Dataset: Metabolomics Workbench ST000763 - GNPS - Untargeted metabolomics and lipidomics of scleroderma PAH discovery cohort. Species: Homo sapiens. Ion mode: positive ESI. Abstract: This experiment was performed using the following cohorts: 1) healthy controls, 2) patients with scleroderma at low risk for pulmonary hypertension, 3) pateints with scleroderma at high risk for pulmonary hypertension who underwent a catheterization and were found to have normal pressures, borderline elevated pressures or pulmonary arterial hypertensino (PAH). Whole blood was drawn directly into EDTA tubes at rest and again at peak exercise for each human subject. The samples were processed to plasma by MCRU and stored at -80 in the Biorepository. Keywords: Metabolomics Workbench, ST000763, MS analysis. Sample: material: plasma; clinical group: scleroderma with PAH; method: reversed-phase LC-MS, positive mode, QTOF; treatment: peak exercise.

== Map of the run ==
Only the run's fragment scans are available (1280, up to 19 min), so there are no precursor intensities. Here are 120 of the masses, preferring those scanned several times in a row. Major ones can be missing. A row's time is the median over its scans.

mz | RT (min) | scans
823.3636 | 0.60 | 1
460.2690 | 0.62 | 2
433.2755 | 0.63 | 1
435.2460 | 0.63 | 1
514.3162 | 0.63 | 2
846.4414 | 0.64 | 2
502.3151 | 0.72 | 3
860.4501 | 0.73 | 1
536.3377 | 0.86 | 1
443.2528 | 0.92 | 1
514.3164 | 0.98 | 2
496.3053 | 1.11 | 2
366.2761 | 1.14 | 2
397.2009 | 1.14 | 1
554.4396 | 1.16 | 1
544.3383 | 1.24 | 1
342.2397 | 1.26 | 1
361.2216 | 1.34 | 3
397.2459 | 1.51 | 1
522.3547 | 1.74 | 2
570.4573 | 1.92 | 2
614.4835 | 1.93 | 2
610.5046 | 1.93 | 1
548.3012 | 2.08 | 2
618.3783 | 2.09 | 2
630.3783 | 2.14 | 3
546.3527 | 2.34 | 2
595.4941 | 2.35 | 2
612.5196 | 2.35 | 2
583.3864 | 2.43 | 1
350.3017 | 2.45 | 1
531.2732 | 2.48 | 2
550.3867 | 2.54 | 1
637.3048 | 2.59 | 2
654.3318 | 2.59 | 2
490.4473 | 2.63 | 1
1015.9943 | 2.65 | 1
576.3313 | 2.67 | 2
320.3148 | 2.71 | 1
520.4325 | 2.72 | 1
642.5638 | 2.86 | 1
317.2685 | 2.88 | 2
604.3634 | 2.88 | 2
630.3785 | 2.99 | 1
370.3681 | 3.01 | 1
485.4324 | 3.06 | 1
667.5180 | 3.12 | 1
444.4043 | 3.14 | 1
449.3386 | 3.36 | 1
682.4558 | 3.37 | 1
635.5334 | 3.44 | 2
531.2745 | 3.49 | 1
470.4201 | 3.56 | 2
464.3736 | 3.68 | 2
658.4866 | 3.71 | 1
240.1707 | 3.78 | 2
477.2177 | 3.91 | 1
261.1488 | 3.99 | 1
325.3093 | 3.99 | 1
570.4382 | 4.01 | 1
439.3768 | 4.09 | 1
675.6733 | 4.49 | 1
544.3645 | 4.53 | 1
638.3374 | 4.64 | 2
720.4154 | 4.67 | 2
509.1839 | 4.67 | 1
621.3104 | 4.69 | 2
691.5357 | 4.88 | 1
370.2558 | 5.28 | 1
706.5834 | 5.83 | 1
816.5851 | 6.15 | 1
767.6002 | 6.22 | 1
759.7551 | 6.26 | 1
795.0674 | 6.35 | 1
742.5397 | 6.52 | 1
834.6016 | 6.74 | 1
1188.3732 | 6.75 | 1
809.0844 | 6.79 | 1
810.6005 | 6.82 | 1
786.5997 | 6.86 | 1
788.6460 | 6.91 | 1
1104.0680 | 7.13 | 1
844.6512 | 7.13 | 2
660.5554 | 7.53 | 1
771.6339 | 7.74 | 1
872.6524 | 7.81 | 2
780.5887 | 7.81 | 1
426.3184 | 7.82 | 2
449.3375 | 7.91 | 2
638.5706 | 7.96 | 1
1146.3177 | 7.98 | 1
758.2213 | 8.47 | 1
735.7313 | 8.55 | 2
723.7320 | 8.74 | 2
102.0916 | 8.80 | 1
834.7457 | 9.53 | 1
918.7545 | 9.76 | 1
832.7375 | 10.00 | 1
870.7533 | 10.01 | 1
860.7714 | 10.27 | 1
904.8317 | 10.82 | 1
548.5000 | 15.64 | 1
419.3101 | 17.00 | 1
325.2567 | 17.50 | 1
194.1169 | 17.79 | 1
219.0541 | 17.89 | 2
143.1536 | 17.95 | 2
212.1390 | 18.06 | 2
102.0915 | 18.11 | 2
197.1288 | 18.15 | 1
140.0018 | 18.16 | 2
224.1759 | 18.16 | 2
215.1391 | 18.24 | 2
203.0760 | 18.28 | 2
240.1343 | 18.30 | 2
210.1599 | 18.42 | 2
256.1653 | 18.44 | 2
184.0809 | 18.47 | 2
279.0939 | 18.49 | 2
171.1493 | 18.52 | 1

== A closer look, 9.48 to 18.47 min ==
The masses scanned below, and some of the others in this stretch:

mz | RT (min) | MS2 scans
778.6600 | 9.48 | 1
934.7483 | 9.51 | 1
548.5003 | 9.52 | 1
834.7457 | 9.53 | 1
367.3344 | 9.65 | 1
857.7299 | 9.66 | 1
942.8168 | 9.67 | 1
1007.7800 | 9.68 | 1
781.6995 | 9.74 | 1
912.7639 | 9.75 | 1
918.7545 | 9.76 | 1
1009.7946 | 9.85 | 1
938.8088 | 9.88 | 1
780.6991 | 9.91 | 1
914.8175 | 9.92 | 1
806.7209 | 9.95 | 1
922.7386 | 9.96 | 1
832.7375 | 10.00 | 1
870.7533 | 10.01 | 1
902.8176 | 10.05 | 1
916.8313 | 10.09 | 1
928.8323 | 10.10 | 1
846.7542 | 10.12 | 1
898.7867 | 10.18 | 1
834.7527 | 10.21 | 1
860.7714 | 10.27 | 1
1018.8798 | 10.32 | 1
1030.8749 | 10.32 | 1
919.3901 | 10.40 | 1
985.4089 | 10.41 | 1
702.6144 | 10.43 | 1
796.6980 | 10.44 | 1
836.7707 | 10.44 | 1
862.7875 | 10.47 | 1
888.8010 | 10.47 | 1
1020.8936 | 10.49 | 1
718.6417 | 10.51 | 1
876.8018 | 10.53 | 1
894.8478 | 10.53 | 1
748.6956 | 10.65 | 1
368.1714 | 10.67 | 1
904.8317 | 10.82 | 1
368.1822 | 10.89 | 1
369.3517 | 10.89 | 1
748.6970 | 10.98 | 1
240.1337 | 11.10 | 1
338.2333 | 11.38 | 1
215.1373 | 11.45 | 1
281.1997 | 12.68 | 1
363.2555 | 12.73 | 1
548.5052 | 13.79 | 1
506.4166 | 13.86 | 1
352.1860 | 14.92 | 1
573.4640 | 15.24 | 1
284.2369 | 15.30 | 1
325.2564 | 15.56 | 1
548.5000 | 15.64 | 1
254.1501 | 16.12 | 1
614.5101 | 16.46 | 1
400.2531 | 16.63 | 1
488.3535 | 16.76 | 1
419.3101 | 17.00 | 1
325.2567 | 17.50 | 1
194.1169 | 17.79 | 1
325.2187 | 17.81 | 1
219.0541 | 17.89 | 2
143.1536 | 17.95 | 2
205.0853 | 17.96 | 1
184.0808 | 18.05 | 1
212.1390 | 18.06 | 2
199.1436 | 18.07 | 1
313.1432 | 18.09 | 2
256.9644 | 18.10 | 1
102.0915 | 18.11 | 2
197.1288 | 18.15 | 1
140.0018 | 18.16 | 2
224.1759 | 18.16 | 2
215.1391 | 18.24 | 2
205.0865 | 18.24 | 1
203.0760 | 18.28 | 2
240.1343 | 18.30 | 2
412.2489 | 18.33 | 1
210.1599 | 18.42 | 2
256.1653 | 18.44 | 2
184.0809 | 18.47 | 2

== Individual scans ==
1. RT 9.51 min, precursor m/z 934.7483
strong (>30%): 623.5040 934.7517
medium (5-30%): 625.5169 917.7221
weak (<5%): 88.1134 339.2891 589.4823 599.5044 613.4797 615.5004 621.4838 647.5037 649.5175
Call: Ion C59H100NO7+, likely [M+NH4]+ of C59H96O7; structure open. Class: Glycerolipids.
Peaks: 934.7517 C59H100NO7+ (precursor) | 917.7221 C59H97O7+ (loss of NH3) | 649.5175 C43H69O4+ | 647.5037 C43H67O4+ | 625.5169 C41H69O4+ | 623.5040 C41H67O4+ | 621.4838 C41H65O4+ | 615.5004 C39H67O5+ | 613.4797 C39H65O5+ | 599.5044 C39H67O4+ | 589.4823 C37H65O5+

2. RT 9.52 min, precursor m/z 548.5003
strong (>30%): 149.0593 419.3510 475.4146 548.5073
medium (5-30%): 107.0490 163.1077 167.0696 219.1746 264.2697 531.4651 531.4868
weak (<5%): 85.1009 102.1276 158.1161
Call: [M+NH4]+ of C35H62O3; probably Irganox 1076, CCCCCCCCCCCCCCCCCCOC(=O)CCc1cc(C(C)(C)C)c(O)c(C(C)(C)C)c1 or a near isomer. Class: Fatty Acyls.
Ranked candidates for C35H62O3 [M+NH4]+: Irganox 1076, CCCCCCCCCCCCCCCCCCOC(=O)CCc1cc(C(C)(C)C)c(O)c(C(C)(C)C)c1, p=0.38 | octadecyl 3-(2,3-ditert-butyl-4-hydroxyphenyl)propanoate, CCCCCCCCCCCCCCCCCCOC(=O)CCc1ccc(O)c(C(C)(C)C)c1C(C)(C)C, p=0.03 | something else, p=0.59
Peaks: 548.5073 C35H66NO3+ (precursor) | 475.4146 C31H55O3+ (loss of C4H11N) | 419.3510 C27H47O3+ | 264.2697 C18H34N+ | 219.1746 C15H23O+ | 167.0696 C9H11O3+ | 149.0593 C9H9O2+ | 107.0490 C7H7O+ | 85.1009 C6H13+

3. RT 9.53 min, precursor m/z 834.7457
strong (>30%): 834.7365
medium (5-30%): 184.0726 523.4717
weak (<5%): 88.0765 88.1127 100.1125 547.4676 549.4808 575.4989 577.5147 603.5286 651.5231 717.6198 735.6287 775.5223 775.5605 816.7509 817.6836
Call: Low-mass fragments fit 100.1125 C6H14N+, 88.1127 C5H14N+, 88.0765 C4H10NO+. Formula: undetermined. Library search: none.

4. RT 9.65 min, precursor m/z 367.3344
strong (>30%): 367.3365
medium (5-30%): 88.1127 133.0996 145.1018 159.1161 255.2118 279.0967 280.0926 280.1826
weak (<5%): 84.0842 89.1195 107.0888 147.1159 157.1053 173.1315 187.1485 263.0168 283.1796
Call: Tentative composition C27H43+. A better scan would help confirm this.

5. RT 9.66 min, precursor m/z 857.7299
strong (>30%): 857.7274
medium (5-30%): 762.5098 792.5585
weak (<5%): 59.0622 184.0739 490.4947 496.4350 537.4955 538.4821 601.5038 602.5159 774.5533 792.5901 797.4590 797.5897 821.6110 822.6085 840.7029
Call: Mass differences fit NH3 to 840.7029. Formula: undetermined. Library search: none.

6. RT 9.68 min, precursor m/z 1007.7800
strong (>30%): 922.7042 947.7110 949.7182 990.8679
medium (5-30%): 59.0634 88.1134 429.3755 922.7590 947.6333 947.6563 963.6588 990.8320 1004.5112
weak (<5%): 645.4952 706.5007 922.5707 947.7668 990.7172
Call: Tentative composition C65H103N2O6+. This ion alone may not settle the call.
Peaks: 949.7182 C62H95NO6+• | 947.7110 C63H95O6+ (loss of C2H8N2) | 922.7590 C62H100NO4+ (loss of C3H3NO2) | 922.7042 C64H92NO3+ | 706.5007 C44H68NO6+ | 429.3755 C29H49O2+

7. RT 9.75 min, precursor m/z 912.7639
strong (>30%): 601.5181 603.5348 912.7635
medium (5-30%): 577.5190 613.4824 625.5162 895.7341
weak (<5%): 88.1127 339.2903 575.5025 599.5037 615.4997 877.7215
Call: Tentative composition C57H102NO7+.
Peaks: 912.7635 C57H102NO7+ (precursor) | 895.7341 C57H99O7+ (loss of NH3) | 625.5162 C41H69O4+ | 613.4824 C39H65O5+ | 603.5348 C39H71O4+ | 601.5181 C39H69O4+ | 599.5037 C39H67O4+ | 577.5190 C37H69O4+

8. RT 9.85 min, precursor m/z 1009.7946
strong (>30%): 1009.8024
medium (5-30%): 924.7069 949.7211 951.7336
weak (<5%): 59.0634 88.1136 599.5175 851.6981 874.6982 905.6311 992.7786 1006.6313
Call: Tentative composition C65H105N2O6+. This ion alone may not settle the call.
Peaks: 1009.8024 C65H105N2O6+ (precursor) | 951.7336 C62H97NO6+• | 949.7211 C62H95NO6+• | 924.7069 C60H94NO6+ (loss of C5H11N) | 851.6981 C57H91N2O3+

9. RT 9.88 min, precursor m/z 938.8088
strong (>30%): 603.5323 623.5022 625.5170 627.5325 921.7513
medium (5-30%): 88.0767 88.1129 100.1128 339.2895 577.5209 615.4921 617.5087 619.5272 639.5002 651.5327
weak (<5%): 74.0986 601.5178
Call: Tentative composition C60H106NO6+. What was isolated is the M+2 isotope of that ion.

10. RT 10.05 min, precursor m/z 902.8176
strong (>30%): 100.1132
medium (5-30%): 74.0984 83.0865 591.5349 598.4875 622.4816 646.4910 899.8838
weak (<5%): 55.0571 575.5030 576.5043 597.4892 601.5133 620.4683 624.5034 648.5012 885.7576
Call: Tentative composition C57H108NO6+.

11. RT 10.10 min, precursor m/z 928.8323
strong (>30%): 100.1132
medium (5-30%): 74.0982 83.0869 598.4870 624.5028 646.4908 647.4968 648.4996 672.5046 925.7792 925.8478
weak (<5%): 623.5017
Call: Tentative composition C59H110NO6+. A better scan would help confirm this.

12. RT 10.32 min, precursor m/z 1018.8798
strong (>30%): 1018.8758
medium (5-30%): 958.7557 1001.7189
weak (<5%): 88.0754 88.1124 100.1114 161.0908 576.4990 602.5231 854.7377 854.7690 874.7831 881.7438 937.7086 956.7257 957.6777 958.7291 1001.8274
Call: Tentative composition C66H116NO6+.

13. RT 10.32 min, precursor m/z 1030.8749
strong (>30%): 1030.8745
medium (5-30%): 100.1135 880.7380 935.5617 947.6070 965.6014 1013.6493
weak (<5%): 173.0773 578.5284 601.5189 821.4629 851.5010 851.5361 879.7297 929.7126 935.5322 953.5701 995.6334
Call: Tentative composition C67H116NO6+. A better scan would help confirm this.

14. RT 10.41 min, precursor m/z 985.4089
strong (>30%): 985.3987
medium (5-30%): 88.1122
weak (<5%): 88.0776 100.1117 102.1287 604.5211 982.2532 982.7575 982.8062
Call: Low-mass fragments fit 102.1287 C6H16N+, 100.1117 C6H14N+, 88.1122 C5H14N+. Formula: undetermined. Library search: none.

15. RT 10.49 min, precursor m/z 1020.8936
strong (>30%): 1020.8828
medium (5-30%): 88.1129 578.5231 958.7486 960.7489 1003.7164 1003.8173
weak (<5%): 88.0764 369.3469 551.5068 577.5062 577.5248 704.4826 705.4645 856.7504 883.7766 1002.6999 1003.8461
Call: Tentative composition C66H118NO6+.

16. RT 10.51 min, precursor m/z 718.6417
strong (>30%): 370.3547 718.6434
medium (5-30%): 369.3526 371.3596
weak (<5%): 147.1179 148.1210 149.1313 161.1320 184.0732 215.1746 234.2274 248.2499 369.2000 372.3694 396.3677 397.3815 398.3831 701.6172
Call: Tentative composition C49H82NO2+. What was isolated is the M+2 isotope of that ion.

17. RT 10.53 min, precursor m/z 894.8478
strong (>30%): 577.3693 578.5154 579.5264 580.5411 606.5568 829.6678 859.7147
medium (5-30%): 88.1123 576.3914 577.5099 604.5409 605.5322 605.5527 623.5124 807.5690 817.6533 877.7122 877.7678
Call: Ion formula C56H112NO6+; adduct and structure open.

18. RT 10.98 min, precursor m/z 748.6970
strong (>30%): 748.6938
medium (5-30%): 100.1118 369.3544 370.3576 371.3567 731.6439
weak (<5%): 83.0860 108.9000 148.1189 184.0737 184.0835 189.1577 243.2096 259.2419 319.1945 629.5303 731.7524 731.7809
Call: Tentative composition C51H90NO2+.
Peaks: 748.6938 C51H90NO2+ (precursor) | 371.3567 C26H45N+• | 370.3576 C27H46+• | 83.0860 C6H11+

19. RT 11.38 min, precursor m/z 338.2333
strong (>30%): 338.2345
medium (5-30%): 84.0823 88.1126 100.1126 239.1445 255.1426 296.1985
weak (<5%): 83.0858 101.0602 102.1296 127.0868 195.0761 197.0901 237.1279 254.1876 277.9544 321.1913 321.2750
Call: Ranked ion formulas (unconfirmed): C19H32NO4+, score 0.67. Assuming C19H32NO4+: fragment formulas: 239.1445 C17H19O+, 101.0602 C5H9O2+, 83.0858 C6H11+. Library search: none.

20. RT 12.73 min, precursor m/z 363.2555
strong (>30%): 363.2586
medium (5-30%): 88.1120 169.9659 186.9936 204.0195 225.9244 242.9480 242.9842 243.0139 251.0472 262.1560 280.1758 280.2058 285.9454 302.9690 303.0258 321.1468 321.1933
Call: Low-mass fragments fit 88.1120 C5H14N+. Formula: undetermined. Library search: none.

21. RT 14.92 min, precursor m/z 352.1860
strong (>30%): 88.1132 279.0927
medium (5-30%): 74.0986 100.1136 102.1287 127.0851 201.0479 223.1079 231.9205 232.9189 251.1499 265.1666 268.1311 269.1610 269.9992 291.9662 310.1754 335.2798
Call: Tentative composition C17H26N3O5+. This spectrum alone may not be enough to confirm it.

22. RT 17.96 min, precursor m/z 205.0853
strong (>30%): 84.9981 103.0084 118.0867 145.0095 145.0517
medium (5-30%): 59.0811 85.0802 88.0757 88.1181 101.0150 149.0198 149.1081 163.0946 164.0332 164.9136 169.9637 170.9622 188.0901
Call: Probably not a sample metabolite as such: calcium adduct ion, CaC6H17N2O3+. A better scan would help confirm this.

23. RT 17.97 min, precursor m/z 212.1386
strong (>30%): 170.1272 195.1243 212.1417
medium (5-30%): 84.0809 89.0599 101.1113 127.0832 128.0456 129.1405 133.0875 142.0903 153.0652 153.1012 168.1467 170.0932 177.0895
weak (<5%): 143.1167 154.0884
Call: Mass differences fit C2H2O to 170.1272, C3H9N to 153.0652. Low-mass fragments fit 89.0599 C4H9O2+, 84.0809 C5H10N+. Formula: undetermined. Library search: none.

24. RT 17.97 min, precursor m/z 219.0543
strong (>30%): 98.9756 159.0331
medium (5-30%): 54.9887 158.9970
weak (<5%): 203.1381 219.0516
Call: Reads as metal adduct ion.

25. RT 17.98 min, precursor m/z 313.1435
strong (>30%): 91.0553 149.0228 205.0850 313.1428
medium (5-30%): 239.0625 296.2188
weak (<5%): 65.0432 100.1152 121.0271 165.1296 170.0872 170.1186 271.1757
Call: [M+H]+ of C19H20O4; probably Benzyl butyl phthalate, CCCCOC(=O)c1ccccc1C(=O)OCc1ccccc1 or a near isomer.
Ranked candidates for C19H20O4 [M+H]+: Benzyl butyl phthalate, CCCCOC(=O)c1ccccc1C(=O)OCc1ccccc1, p=0.44 | something else, p=0.56
Peaks: 313.1428 C19H21O4+ (precursor) | 205.0850 C12H13O3+ | 149.0228 C8H5O3+ | 91.0553 C7H7+

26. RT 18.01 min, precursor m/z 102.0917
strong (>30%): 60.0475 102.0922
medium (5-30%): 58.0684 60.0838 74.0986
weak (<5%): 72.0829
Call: Tentative composition C5H12NO+.

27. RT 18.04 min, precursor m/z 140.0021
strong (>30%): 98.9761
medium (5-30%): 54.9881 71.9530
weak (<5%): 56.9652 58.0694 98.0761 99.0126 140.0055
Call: Reads as inorganic or metal-containing ion.

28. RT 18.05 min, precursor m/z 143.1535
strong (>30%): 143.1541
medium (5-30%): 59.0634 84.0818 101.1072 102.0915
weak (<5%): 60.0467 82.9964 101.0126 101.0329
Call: Ion C8H19N2+, likely [M+H]+ of C8H18N2; structure open.
Ranked candidates for C8H18N2 [M+H]+: N,N'-di(propan-2-yl)ethene-1,2-diamine, CC(C)NC=CNC(C)C, p=0.06 | N,N'-di(propan-2-yl)ethanimidamide, CC(=NC(C)C)NC(C)C, p=0.06 | something else, p=0.88
Peaks: 143.1541 C8H19N2+ (precursor) | 101.1072 C5H13N2+ (loss of C3H6) | 84.0818 C5H10N+ (loss of C3H9N)

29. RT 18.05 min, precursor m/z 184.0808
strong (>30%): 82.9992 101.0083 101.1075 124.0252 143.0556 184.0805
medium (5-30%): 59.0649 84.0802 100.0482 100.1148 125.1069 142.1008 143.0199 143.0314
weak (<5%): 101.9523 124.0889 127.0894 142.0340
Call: Formula: undetermined. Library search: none.

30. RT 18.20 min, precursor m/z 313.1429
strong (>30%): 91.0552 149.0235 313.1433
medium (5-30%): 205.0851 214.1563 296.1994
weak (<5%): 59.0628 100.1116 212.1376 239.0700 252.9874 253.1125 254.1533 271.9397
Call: [M+H]+ of C19H20O4; probably Benzyl butyl phthalate, CCCCOC(=O)c1ccccc1C(=O)OCc1ccccc1 or a near isomer.
Ranked candidates for C19H20O4 [M+H]+: Benzyl butyl phthalate, CCCCOC(=O)c1ccccc1C(=O)OCc1ccccc1, p=0.44 | something else, p=0.56
Peaks: 313.1433 C19H21O4+ (precursor) | 239.0700 C15H11O3+ (loss of C4H10O) | 205.0851 C12H13O3+ | 149.0235 C8H5O3+ | 91.0552 C7H7+

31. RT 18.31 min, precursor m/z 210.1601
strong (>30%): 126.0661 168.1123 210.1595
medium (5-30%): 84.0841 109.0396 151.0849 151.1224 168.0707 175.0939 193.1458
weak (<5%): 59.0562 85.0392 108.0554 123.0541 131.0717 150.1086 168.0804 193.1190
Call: Ion C11H20N3O+, likely [M+H]+ of C11H19N3O; structure open. A better scan would help confirm this.
Peaks: 210.1595 C11H20N3O+ (precursor) | 168.1123 C8H14N3O+ (loss of C3H6) | 151.1224 C9H15N2+ (loss of C2H5NO) | 126.0661 C5H8N3O+ (loss of C6H12) | 109.0396 C5H5N2O+ | 108.0554 C5H6N3+ | 85.0392 C3H5N2O+

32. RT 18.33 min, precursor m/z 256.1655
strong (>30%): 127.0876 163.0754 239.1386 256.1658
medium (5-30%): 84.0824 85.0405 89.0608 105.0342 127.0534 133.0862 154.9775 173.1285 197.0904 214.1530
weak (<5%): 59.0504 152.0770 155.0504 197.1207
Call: Tentative composition C12H22N3O3+.
Peaks: 256.1658 C12H22N3O3+ (precursor) | 239.1386 C12H19N2O3+ (loss of NH3) | 173.1285 C8H17N2O2+ (loss of C4H5NO) | 163.0754 C10H11O2+ | 127.0876 C6H11N2O+ | 127.0534 C10H7+ | 105.0342 C7H5O+ | 85.0405 C3H5N2O+

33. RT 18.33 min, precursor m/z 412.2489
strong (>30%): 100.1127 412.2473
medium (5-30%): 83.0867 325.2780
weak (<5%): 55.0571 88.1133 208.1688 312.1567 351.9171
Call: Tentative composition C25H34NO4+. A better scan would help confirm this.
Peaks: 412.2473 C25H34NO4+ (precursor) | 100.1127 C6H14N+

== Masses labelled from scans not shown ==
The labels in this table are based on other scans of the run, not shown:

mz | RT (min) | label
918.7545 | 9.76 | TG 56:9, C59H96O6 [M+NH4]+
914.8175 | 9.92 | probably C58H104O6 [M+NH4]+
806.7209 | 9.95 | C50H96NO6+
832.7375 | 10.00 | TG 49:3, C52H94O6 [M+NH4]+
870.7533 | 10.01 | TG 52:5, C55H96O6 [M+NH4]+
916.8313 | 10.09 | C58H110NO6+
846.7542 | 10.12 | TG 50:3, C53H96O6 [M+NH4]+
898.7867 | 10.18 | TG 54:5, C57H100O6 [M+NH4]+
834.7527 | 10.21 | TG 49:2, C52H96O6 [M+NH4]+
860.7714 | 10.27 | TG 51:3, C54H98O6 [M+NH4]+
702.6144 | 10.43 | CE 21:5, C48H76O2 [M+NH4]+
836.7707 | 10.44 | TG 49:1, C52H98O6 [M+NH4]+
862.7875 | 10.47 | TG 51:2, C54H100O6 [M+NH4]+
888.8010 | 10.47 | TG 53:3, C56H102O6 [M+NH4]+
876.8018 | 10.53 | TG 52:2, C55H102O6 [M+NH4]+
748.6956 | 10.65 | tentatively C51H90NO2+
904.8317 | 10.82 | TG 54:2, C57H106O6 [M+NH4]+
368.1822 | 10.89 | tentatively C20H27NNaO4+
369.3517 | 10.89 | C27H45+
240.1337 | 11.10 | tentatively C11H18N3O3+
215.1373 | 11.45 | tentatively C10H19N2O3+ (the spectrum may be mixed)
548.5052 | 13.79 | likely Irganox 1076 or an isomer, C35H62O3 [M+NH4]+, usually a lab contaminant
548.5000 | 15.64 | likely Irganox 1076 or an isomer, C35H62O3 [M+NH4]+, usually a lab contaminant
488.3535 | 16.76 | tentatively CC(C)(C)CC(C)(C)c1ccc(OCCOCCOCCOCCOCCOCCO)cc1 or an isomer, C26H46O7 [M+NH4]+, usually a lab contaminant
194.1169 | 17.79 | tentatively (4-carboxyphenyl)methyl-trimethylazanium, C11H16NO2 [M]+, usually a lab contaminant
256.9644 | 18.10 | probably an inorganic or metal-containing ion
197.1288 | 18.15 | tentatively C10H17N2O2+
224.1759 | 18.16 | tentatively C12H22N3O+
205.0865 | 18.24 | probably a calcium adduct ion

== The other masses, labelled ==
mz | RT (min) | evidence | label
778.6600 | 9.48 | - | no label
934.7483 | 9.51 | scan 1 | probably C59H96O7 [M+NH4]+
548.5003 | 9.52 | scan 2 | likely Irganox 1076 or an isomer, C35H62O3 [M+NH4]+, usually a lab contaminant
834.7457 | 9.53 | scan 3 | no label
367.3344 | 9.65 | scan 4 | tentatively C27H43+
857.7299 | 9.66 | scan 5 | no label
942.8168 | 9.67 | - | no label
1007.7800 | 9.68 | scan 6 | tentatively C65H103N2O6+
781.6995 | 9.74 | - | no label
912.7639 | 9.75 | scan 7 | tentatively C57H102NO7+
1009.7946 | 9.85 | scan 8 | tentatively C65H105N2O6+
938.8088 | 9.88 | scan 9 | perhaps an isotope peak of C60H106NO6+
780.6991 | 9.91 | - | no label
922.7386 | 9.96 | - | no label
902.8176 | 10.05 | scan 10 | tentatively C57H108NO6+
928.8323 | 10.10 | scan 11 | tentatively C59H110NO6+
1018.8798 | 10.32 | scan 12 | tentatively C66H116NO6+
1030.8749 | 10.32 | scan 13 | tentatively C67H116NO6+
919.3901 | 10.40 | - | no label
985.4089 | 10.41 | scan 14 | no label
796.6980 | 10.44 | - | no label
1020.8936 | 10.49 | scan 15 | tentatively C66H118NO6+
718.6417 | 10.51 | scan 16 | perhaps an isotope peak of C49H82NO2+
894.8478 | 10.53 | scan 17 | probably C56H112NO6+
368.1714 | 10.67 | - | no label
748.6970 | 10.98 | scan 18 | tentatively C51H90NO2+
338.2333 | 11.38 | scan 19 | no label
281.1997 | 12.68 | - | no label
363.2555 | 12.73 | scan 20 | no label
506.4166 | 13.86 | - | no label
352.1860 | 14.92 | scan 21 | tentatively C17H26N3O5+
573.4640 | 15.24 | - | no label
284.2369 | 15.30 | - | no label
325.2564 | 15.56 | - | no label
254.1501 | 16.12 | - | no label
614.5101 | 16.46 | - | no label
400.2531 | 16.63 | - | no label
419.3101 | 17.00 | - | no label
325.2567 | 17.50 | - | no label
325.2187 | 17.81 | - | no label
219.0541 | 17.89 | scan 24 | probably a metal adduct ion
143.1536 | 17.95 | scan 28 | probably C8H18N2 [M+H]+
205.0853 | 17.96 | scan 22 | probably a calcium adduct ion
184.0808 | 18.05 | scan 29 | no label
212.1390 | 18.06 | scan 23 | no label
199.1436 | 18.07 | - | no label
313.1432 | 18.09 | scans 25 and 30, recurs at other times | likely Benzyl butyl phthalate or an isomer, C19H20O4 [M+H]+, usually a lab contaminant (perhaps background, or a peak's tail)
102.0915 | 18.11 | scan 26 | tentatively C5H12NO+
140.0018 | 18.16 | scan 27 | probably an inorganic or metal-containing ion
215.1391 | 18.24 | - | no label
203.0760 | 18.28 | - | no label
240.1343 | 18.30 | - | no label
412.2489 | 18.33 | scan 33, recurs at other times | tentatively C25H34NO4+ (perhaps background, or a peak's tail)
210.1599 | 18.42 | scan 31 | probably C11H19N3O [M+H]+
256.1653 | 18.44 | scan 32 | tentatively C12H22N3O3+
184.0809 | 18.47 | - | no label